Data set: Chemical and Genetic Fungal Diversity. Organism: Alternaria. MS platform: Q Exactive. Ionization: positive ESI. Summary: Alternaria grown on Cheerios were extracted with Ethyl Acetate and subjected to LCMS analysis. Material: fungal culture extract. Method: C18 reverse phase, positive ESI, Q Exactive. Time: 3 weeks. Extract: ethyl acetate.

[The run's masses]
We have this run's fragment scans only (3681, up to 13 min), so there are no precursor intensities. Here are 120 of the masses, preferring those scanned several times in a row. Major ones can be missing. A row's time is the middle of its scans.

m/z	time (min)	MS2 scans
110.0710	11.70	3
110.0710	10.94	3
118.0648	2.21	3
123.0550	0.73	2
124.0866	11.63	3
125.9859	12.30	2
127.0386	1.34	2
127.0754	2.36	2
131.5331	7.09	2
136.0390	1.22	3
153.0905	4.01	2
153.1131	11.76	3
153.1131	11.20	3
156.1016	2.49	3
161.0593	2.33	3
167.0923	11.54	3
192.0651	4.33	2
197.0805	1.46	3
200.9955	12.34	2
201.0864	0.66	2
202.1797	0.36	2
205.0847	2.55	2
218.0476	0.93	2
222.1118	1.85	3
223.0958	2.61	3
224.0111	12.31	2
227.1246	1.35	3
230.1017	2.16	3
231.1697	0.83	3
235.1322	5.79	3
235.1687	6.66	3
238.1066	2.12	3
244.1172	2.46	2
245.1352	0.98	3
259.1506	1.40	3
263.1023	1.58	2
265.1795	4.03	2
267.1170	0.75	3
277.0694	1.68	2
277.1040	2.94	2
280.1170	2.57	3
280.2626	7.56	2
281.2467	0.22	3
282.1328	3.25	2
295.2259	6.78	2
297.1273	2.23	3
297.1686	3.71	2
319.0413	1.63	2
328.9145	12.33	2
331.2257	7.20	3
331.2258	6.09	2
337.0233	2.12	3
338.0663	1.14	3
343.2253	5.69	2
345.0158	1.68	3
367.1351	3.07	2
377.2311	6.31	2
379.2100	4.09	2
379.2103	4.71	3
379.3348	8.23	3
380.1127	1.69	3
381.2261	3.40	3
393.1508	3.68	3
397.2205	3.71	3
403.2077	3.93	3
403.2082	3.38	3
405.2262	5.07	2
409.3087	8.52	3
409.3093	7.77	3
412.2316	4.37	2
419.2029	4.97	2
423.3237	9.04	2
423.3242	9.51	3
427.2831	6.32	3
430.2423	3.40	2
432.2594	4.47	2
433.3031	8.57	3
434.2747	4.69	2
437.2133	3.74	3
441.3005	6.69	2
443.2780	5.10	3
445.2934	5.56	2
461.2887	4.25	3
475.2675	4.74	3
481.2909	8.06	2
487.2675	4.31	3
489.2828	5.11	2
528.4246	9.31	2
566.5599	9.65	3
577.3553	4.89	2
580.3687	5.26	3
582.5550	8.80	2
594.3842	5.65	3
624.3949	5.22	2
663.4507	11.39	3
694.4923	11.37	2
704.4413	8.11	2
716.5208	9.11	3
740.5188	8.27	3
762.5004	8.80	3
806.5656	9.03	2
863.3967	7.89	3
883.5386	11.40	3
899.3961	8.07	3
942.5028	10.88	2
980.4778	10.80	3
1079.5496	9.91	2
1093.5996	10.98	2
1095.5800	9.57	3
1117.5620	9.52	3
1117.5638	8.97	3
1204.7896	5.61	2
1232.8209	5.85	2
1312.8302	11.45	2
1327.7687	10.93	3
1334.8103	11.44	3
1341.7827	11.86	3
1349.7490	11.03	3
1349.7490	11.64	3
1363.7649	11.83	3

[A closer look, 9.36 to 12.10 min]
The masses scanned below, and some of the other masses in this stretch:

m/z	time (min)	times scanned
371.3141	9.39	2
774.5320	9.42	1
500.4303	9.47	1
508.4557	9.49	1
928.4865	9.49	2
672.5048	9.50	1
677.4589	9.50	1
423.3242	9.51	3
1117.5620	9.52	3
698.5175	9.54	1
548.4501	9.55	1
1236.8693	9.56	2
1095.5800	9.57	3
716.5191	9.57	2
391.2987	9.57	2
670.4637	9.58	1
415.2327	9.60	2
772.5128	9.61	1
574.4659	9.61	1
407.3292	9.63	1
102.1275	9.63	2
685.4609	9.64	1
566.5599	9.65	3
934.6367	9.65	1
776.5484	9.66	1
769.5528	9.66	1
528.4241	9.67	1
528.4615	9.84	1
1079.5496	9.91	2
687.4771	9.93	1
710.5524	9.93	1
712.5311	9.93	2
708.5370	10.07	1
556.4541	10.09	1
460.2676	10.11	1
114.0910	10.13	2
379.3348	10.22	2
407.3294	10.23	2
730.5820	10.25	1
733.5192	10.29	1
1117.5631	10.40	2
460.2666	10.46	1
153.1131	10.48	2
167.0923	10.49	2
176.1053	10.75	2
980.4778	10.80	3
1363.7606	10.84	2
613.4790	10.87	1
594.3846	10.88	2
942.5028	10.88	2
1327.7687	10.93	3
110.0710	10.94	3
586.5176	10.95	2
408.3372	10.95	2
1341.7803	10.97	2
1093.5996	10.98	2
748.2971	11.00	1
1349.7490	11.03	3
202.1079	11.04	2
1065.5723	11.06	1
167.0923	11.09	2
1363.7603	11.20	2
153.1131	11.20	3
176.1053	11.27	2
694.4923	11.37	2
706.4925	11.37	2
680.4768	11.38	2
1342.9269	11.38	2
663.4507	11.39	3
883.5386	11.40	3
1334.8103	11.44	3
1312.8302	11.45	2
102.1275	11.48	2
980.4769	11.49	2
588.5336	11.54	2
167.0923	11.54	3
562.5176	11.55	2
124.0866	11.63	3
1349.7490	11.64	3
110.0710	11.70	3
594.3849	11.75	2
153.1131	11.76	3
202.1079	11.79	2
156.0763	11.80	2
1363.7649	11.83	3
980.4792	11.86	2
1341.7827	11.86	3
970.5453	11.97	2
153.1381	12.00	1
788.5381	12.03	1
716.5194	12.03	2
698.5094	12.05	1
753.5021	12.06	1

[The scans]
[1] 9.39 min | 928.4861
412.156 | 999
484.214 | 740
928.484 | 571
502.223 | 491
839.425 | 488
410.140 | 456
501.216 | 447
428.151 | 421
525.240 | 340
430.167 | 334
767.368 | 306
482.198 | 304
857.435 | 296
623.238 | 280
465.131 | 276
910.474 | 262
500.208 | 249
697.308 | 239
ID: Losses from the precursor: H2O to 910.474. No formula scored well. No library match.

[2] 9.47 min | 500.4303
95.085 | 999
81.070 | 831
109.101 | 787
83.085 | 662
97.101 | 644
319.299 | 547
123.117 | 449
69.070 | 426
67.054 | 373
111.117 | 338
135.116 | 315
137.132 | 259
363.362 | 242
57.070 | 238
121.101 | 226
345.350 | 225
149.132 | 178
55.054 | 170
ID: Small ions: 109.101 C8H13+, 97.101 C7H13+, 95.085 C7H11+, 83.085 C6H11+, 81.070 C6H9+. Ranked ion formulas (unconfirmed): C29H58NO5+, score 0.50. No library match.

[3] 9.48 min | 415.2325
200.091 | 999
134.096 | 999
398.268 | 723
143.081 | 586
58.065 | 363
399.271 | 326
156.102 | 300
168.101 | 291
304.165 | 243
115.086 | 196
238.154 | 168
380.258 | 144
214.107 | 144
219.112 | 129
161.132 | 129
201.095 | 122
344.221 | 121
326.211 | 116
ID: [M+H]+ of C22H30N4O4; probably Tentoxin, CC(C)CC1NC(=O)C(C)N(C)C(=O)CNC(=O)C(=Cc2ccccc2)N(C)C1=O or a near isomer. Estimated probability 0.71.
Candidates for C22H30N4O4 [M+H]+, with the chance of each:
Tentoxin, CC(C)CC1NC(=O)C(C)N(C)C(=O)CNC(=O)C(=Cc2ccccc2)N(C)C1=O: 25%
something else: 75%

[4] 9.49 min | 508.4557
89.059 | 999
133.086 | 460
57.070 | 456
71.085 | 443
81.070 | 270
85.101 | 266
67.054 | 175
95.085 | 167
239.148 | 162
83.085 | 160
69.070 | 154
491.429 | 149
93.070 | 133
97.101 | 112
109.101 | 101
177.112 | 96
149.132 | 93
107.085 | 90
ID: Losses from the precursor: NH3 to 491.429. Ion C28H62NO6+, likely [M+NH4]+ of C28H58O6; structure open. Estimated probability 0.88. Class: Organooxygen compounds.
Candidates for C28H58O6 [M+NH4]+, with the chance of each:
2-[2-[2-[2-(2-octadecoxyethoxy)ethoxy]ethoxy]ethoxy]ethanol, CCCCCCCCCCCCCCCCCCOCCOCCOCCOCCOCCO: 49%
something else: 51%

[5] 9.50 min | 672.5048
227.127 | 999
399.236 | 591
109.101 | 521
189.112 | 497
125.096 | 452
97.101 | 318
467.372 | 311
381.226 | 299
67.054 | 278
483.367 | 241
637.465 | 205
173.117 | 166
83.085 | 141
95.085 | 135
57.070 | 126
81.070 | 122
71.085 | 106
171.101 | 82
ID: Best ion formula, uncertain: C37H70NO9+.

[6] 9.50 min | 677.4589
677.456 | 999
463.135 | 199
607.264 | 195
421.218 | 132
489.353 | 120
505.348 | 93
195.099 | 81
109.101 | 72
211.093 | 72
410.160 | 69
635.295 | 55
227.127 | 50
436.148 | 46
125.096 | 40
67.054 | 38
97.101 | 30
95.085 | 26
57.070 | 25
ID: Composition C37H66NaO9+; not identified further. Estimated probability 0.98.

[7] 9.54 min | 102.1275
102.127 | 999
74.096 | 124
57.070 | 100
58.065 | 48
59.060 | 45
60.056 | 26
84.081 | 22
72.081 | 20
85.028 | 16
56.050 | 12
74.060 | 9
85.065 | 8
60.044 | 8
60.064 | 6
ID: Losses from the precursor: C2H4 to 74.096, C2H7N to 57.070. [M+H]+ of C6H15N; best candidate, uncertain: Triethylamine, CCN(CC)CC. Estimated probability 0.61. Class: Organonitrogen compounds.
Candidates for C6H15N [M+H]+, with the chance of each:
Triethylamine, CCN(CC)CC: 61%
N,N-dimethylbutylamine, CCCCN(C)C: 4%
hexylamine, CCCCCCN: 3%
something else: 32%

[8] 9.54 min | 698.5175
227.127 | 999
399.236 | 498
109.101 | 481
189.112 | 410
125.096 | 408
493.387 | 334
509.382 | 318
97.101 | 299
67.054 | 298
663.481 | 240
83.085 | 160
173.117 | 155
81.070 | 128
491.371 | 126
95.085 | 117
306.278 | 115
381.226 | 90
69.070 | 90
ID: Losses from the precursor: H2O + NH3 to 663.481. Best ion formula, uncertain: C39H72NO9+.

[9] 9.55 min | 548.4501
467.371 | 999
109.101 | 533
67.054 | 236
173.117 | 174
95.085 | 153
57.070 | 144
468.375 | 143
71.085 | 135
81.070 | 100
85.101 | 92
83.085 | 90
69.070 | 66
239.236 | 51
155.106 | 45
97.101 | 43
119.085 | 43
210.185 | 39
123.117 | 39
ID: Ion C30H62NO7+, likely [M+NH4]+ of C30H58O7; structure open. Estimated probability 0.95.

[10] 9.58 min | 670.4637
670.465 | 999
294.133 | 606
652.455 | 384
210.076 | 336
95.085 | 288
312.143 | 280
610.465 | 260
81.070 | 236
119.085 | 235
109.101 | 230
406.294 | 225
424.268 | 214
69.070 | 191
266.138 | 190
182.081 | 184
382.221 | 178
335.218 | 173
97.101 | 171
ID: Losses from the precursor: H2O to 652.455. Small ions: 119.085 C9H11+, 109.101 C8H13+, 95.085 C7H11+, 81.070 C6H9+, 69.070 C5H9+. Ranked ion formulas (unconfirmed): C40H64NO7+, score 0.76. If right, neutral C40H63NO7, [M+H]+. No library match.

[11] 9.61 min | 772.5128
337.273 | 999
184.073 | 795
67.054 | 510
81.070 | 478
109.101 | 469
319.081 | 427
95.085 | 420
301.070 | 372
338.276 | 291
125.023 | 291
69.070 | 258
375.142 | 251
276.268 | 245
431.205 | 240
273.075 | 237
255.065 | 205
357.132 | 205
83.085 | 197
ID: Small ions: 125.023 C6H5O3+, 109.101 C8H13+, 95.085 C7H11+, 81.070 C6H9+, 67.054 C5H7+. No formula scored well. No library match.

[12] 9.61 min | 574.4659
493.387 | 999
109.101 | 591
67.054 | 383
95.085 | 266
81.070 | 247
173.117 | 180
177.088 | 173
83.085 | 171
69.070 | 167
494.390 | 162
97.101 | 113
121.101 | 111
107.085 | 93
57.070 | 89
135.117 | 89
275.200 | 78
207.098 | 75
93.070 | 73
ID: Small ions: 173.117 C9H17O3+, 109.101 C8H13+, 95.085 C7H11+, 81.070 C6H9+, 67.054 C5H7+. Ranked ion formulas (unconfirmed): C32H64NO7+, score 0.76. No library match.

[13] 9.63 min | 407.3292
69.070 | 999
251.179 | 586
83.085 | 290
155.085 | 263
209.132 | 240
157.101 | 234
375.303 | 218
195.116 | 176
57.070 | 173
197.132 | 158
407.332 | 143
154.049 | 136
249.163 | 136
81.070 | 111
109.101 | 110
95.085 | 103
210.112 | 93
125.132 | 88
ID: Losses from the precursor: CH4O to 375.303. Best ion formula, uncertain: C29H43O+. Estimated probability 0.59.
Candidates for C29H46O3 [M+H-2H2O]+, with the chance of each:
COC1C=C2C(=CCC3(C)C2CCC3C(C)C=CC(C)C(C)C)C2(C)CCC(O)CC12O: 17%
something else: 83%

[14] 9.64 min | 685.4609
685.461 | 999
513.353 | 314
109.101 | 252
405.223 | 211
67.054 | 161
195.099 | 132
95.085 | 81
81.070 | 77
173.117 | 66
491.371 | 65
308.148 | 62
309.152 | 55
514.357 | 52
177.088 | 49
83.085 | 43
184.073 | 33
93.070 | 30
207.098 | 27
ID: Best ion formula, uncertain: C39H66NaO8+.

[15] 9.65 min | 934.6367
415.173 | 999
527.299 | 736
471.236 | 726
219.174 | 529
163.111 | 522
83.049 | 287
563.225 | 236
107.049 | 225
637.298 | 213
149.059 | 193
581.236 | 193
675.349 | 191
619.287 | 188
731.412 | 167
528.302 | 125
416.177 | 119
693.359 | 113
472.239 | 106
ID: Likely CC(C)(C)c1cc(CCC(=O)OCC(CO)(COC(=O)CCc2cc(C(C)(C)C)c(O)c(C(C)(C)C)c2)COC(=O)CCc2cc(C(C)(C)C)c(O)c(C(C)(C)C)c2)cc(C(C)(C)C)c1O (C56H84O10, [M+NH4]+). Estimated probability 0.75.
Candidates for C56H84O10 [M+NH4]+, with the chance of each:
CC(C)(C)c1cc(CCC(=O)OCC(CO)(COC(=O)CCc2cc(C(C)(C)C)c(O)c(C(C)(C)C)c2)COC(=O)CCc2cc(C(C)(C)C)c(O)c(C(C)(C)C)c2)cc(C(C)(C)C)c1O: 75%
something else: 25%

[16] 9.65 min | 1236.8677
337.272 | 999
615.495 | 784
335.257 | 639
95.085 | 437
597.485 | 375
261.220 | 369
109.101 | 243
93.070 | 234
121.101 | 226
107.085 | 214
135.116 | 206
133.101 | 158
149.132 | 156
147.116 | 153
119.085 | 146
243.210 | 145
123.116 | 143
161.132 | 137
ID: Small ions: 121.101 C9H13+, 109.101 C8H13+, 107.085 C8H11+, 95.085 C7H11+, 93.070 C7H9+. No formula scored well. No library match.

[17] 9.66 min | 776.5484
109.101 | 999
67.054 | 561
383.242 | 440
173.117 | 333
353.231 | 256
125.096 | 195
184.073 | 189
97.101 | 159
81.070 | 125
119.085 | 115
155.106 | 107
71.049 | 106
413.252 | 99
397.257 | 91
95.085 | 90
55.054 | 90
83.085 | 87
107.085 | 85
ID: Ion C41H78NO12+, likely [M+NH4]+ of C41H74O12; structure open. Estimated probability 0.74.

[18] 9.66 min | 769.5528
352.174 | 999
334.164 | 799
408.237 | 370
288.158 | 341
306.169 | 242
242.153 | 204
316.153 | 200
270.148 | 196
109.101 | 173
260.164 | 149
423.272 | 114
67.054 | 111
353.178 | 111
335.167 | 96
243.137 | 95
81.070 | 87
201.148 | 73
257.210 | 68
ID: Small ions: 109.101 C8H13+, 81.070 C6H9+, 67.054 C5H7+. No formula scored well. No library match.

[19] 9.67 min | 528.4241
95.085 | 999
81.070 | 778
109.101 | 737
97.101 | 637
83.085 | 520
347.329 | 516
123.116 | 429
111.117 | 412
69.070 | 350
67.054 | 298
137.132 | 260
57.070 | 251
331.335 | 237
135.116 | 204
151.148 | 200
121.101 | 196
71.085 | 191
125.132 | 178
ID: Best ion formula, uncertain: C30H58NO6+. Estimated probability 0.82.

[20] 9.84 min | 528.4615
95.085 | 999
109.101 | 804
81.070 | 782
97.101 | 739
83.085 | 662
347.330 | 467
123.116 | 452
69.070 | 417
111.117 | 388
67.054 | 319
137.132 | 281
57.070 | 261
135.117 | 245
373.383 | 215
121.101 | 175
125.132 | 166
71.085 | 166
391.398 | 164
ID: Small ions: 109.101 C8H13+, 97.101 C7H13+, 95.085 C7H11+, 83.085 C6H11+, 81.070 C6H9+. Ranked ion formulas (unconfirmed): C32H66NS2+, score 0.48; C31H62NO5+, score 0.44. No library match.

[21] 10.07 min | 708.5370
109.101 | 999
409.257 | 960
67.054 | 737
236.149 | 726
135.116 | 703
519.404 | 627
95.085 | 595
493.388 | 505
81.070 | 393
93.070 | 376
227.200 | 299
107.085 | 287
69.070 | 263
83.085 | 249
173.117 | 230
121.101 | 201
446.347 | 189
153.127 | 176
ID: Composition C41H74NO8+; not identified further. Estimated probability 0.96. Class: Glycerolipids.

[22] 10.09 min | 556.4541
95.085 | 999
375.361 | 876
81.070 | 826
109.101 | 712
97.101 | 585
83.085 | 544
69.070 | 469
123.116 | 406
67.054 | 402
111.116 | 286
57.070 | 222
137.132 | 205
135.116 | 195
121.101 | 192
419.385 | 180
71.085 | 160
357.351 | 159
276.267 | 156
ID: Small ions: 109.101 C8H13+, 97.101 C7H13+, 95.085 C7H11+, 83.085 C6H11+, 81.070 C6H9+. Ranked ion formulas (unconfirmed): C32H62NO6+, score 0.41. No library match.

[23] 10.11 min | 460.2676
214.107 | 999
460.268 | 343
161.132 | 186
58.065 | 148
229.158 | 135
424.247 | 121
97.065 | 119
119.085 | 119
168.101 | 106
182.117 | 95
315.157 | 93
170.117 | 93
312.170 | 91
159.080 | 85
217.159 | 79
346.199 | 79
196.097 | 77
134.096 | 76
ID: Ion C26H38NO6+, likely [M+H]+ of C26H37NO6; structure open. Estimated probability 0.83.

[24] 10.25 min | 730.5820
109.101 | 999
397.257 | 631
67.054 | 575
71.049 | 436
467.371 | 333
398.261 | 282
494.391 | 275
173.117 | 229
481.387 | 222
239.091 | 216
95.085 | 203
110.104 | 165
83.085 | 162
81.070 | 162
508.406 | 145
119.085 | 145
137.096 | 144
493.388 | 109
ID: Ion C41H80NO9+, likely [M+NH4]+ of C41H76O9; structure open. Estimated probability 0.94.

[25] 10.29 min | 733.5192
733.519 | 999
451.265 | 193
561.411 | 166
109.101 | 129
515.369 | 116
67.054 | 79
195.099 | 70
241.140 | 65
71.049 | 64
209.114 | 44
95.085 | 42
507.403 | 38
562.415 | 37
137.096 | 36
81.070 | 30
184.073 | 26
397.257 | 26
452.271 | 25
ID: Ion C41H74NaO9+, likely [M+Na]+ of C41H74O9; structure open. This ion alone may not settle the call. Estimated probability 0.90.

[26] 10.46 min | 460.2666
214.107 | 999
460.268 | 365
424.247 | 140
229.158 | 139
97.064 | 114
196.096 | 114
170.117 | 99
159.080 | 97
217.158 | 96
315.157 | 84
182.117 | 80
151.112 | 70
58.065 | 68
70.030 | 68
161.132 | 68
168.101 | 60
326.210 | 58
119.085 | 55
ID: Losses from the precursor: 2 H2O to 424.247. Ion C26H38NO6+, likely [M+H]+ of C26H37NO6; structure open. Estimated probability 0.83.

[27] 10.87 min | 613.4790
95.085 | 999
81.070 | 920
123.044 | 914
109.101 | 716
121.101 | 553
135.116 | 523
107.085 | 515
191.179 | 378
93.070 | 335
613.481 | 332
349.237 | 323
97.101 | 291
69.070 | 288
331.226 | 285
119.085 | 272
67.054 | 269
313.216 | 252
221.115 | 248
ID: Composition C37H66NaO5+; not identified further. This ion alone may not settle the call. Estimated probability 0.90.

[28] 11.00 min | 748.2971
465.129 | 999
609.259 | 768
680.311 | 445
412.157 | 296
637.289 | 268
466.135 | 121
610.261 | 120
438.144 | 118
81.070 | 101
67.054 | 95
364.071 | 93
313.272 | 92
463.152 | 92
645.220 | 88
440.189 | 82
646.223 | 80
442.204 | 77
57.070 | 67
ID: Small ions: 81.070 C6H9+, 67.054 C5H7+, 57.070 C4H9+. Ranked ion formulas (unconfirmed): C44H43N3NaO7+, score 0.09. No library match.

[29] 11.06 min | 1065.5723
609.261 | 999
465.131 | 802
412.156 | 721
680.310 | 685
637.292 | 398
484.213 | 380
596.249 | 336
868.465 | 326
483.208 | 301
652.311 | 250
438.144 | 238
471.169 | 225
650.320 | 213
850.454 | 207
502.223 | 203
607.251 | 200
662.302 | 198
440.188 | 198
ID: No formula scored well. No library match.

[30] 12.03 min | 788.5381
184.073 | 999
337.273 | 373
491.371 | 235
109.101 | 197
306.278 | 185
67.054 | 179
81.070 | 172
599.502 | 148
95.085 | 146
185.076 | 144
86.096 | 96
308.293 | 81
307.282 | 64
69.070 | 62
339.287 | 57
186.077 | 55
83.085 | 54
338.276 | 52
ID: Probably PS 36:2, C42H78NO10P, as [M+H]+. This scan alone may not settle the call. Estimated probability 0.72.

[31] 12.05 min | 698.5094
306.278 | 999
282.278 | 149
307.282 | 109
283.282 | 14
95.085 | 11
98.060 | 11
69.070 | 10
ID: Tentatively LNAPE 16:0/N-18:2, CCCCCC=CCC=CCCCCCCCC(=O)NCCOP(=O)(O)OCC(O)COC(=O)CCCCCCCCCCCCCCC or a related isomer (C39H74NO8P, [M+H-H2O]+). Estimated probability 0.50.

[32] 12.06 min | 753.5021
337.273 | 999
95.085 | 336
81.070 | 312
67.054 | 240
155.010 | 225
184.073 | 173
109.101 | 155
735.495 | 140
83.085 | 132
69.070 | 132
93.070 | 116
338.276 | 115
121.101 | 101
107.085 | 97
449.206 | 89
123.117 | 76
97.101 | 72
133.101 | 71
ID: Best ion formula, uncertain: C40H75NaO9P+. This ion alone may not settle the call. Estimated probability 0.73.

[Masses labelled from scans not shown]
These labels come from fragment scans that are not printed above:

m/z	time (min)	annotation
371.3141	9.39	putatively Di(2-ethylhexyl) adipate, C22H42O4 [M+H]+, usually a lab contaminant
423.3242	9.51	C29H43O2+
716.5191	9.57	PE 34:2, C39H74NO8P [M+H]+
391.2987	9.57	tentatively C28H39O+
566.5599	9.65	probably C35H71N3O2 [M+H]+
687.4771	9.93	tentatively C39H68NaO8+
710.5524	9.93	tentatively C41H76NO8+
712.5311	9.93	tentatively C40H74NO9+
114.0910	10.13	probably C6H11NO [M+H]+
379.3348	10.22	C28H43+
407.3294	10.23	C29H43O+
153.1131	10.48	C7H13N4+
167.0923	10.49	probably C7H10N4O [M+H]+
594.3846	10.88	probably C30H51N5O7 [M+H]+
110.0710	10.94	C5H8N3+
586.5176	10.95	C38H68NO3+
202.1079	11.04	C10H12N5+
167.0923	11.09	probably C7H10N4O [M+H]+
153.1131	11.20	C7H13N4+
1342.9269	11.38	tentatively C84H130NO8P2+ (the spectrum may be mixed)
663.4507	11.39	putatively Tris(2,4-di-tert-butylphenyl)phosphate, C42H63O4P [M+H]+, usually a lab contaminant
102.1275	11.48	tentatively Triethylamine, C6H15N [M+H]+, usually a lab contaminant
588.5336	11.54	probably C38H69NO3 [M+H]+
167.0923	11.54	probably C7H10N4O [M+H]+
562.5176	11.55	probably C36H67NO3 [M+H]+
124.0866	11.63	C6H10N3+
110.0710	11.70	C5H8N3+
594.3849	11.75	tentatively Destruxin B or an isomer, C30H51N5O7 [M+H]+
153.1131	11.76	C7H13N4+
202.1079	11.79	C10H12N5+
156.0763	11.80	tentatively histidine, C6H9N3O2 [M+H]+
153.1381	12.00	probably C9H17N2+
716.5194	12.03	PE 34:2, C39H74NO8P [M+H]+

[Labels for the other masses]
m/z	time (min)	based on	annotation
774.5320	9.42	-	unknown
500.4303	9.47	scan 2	unknown
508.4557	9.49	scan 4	probably C28H58O6 [M+NH4]+
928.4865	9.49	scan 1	unknown
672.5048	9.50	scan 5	tentatively C37H70NO9+
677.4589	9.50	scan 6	C37H66NaO9+
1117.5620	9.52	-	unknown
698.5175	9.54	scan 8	tentatively C39H72NO9+
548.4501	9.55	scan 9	probably C30H58O7 [M+NH4]+
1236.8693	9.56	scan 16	unknown
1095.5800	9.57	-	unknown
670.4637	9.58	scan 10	unknown
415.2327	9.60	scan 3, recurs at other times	likely Tentoxin or an isomer, C22H30N4O4 [M+H]+ (perhaps background, or a peak's tail)
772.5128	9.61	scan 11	unknown
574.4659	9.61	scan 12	unknown
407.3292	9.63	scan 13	tentatively C29H43O+
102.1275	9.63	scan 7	tentatively Triethylamine, C6H15N [M+H]+, usually a lab contaminant
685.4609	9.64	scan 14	tentatively C39H66NaO8+
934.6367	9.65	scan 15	likely CC(C)(C)c1cc(CCC(=O)OCC(CO)(COC(=O)CCc2cc(C(C)(C)C)c(O)c(C(C)(C)C)c2)COC(=O)CCc2cc(C(C)(C)C)c(O)c(C(C)(C)C)c2)cc(C(C)(C)C)c1O, C56H84O10 [M+NH4]+, usually a lab contaminant
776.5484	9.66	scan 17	probably C41H74O12 [M+NH4]+
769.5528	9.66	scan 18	unknown
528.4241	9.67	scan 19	tentatively C30H58NO6+
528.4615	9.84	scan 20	unknown
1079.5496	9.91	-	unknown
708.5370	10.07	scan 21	C41H74NO8+
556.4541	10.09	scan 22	unknown
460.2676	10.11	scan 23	probably C26H37NO6 [M+H]+
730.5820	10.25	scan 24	probably C41H76O9 [M+NH4]+
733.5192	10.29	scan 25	probably C41H74O9 [M+Na]+
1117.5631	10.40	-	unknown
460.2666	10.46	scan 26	probably C26H37NO6 [M+H]+
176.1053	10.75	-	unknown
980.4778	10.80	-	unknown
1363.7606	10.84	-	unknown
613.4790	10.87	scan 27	probably C37H66NaO5+
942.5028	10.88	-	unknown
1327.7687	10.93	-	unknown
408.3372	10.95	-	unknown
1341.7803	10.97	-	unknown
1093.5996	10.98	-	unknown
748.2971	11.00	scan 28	unknown
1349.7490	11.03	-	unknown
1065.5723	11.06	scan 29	unknown
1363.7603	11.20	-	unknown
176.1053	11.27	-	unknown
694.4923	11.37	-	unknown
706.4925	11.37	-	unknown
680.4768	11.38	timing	probably [M+NH4]+ of the molecule that gives 663.4507 (putatively Tris(2,4-di-tert-butylphenyl)phosphate), usually a lab contaminant
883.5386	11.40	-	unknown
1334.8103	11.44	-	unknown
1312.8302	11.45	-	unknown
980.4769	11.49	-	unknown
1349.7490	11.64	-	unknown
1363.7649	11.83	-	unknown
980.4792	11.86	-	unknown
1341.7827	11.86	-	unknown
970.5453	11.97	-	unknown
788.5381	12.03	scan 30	likely PS 36:2, C42H78NO10P [M+H]+
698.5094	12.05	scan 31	tentatively LNAPE 16:0/N-18:2 or an isomer, C39H74NO8P [M+H-H2O]+
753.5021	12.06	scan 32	tentatively C40H75NaO9P+

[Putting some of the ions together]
- At 11.39 min, 2 masses probably come from one molecule, putatively Tris(2,4-di-tert-butylphenyl)phosphate (C42H63O4P), usually a lab contaminant: 663.4507 [M+H]+ and 680.4768 [M+NH4]+.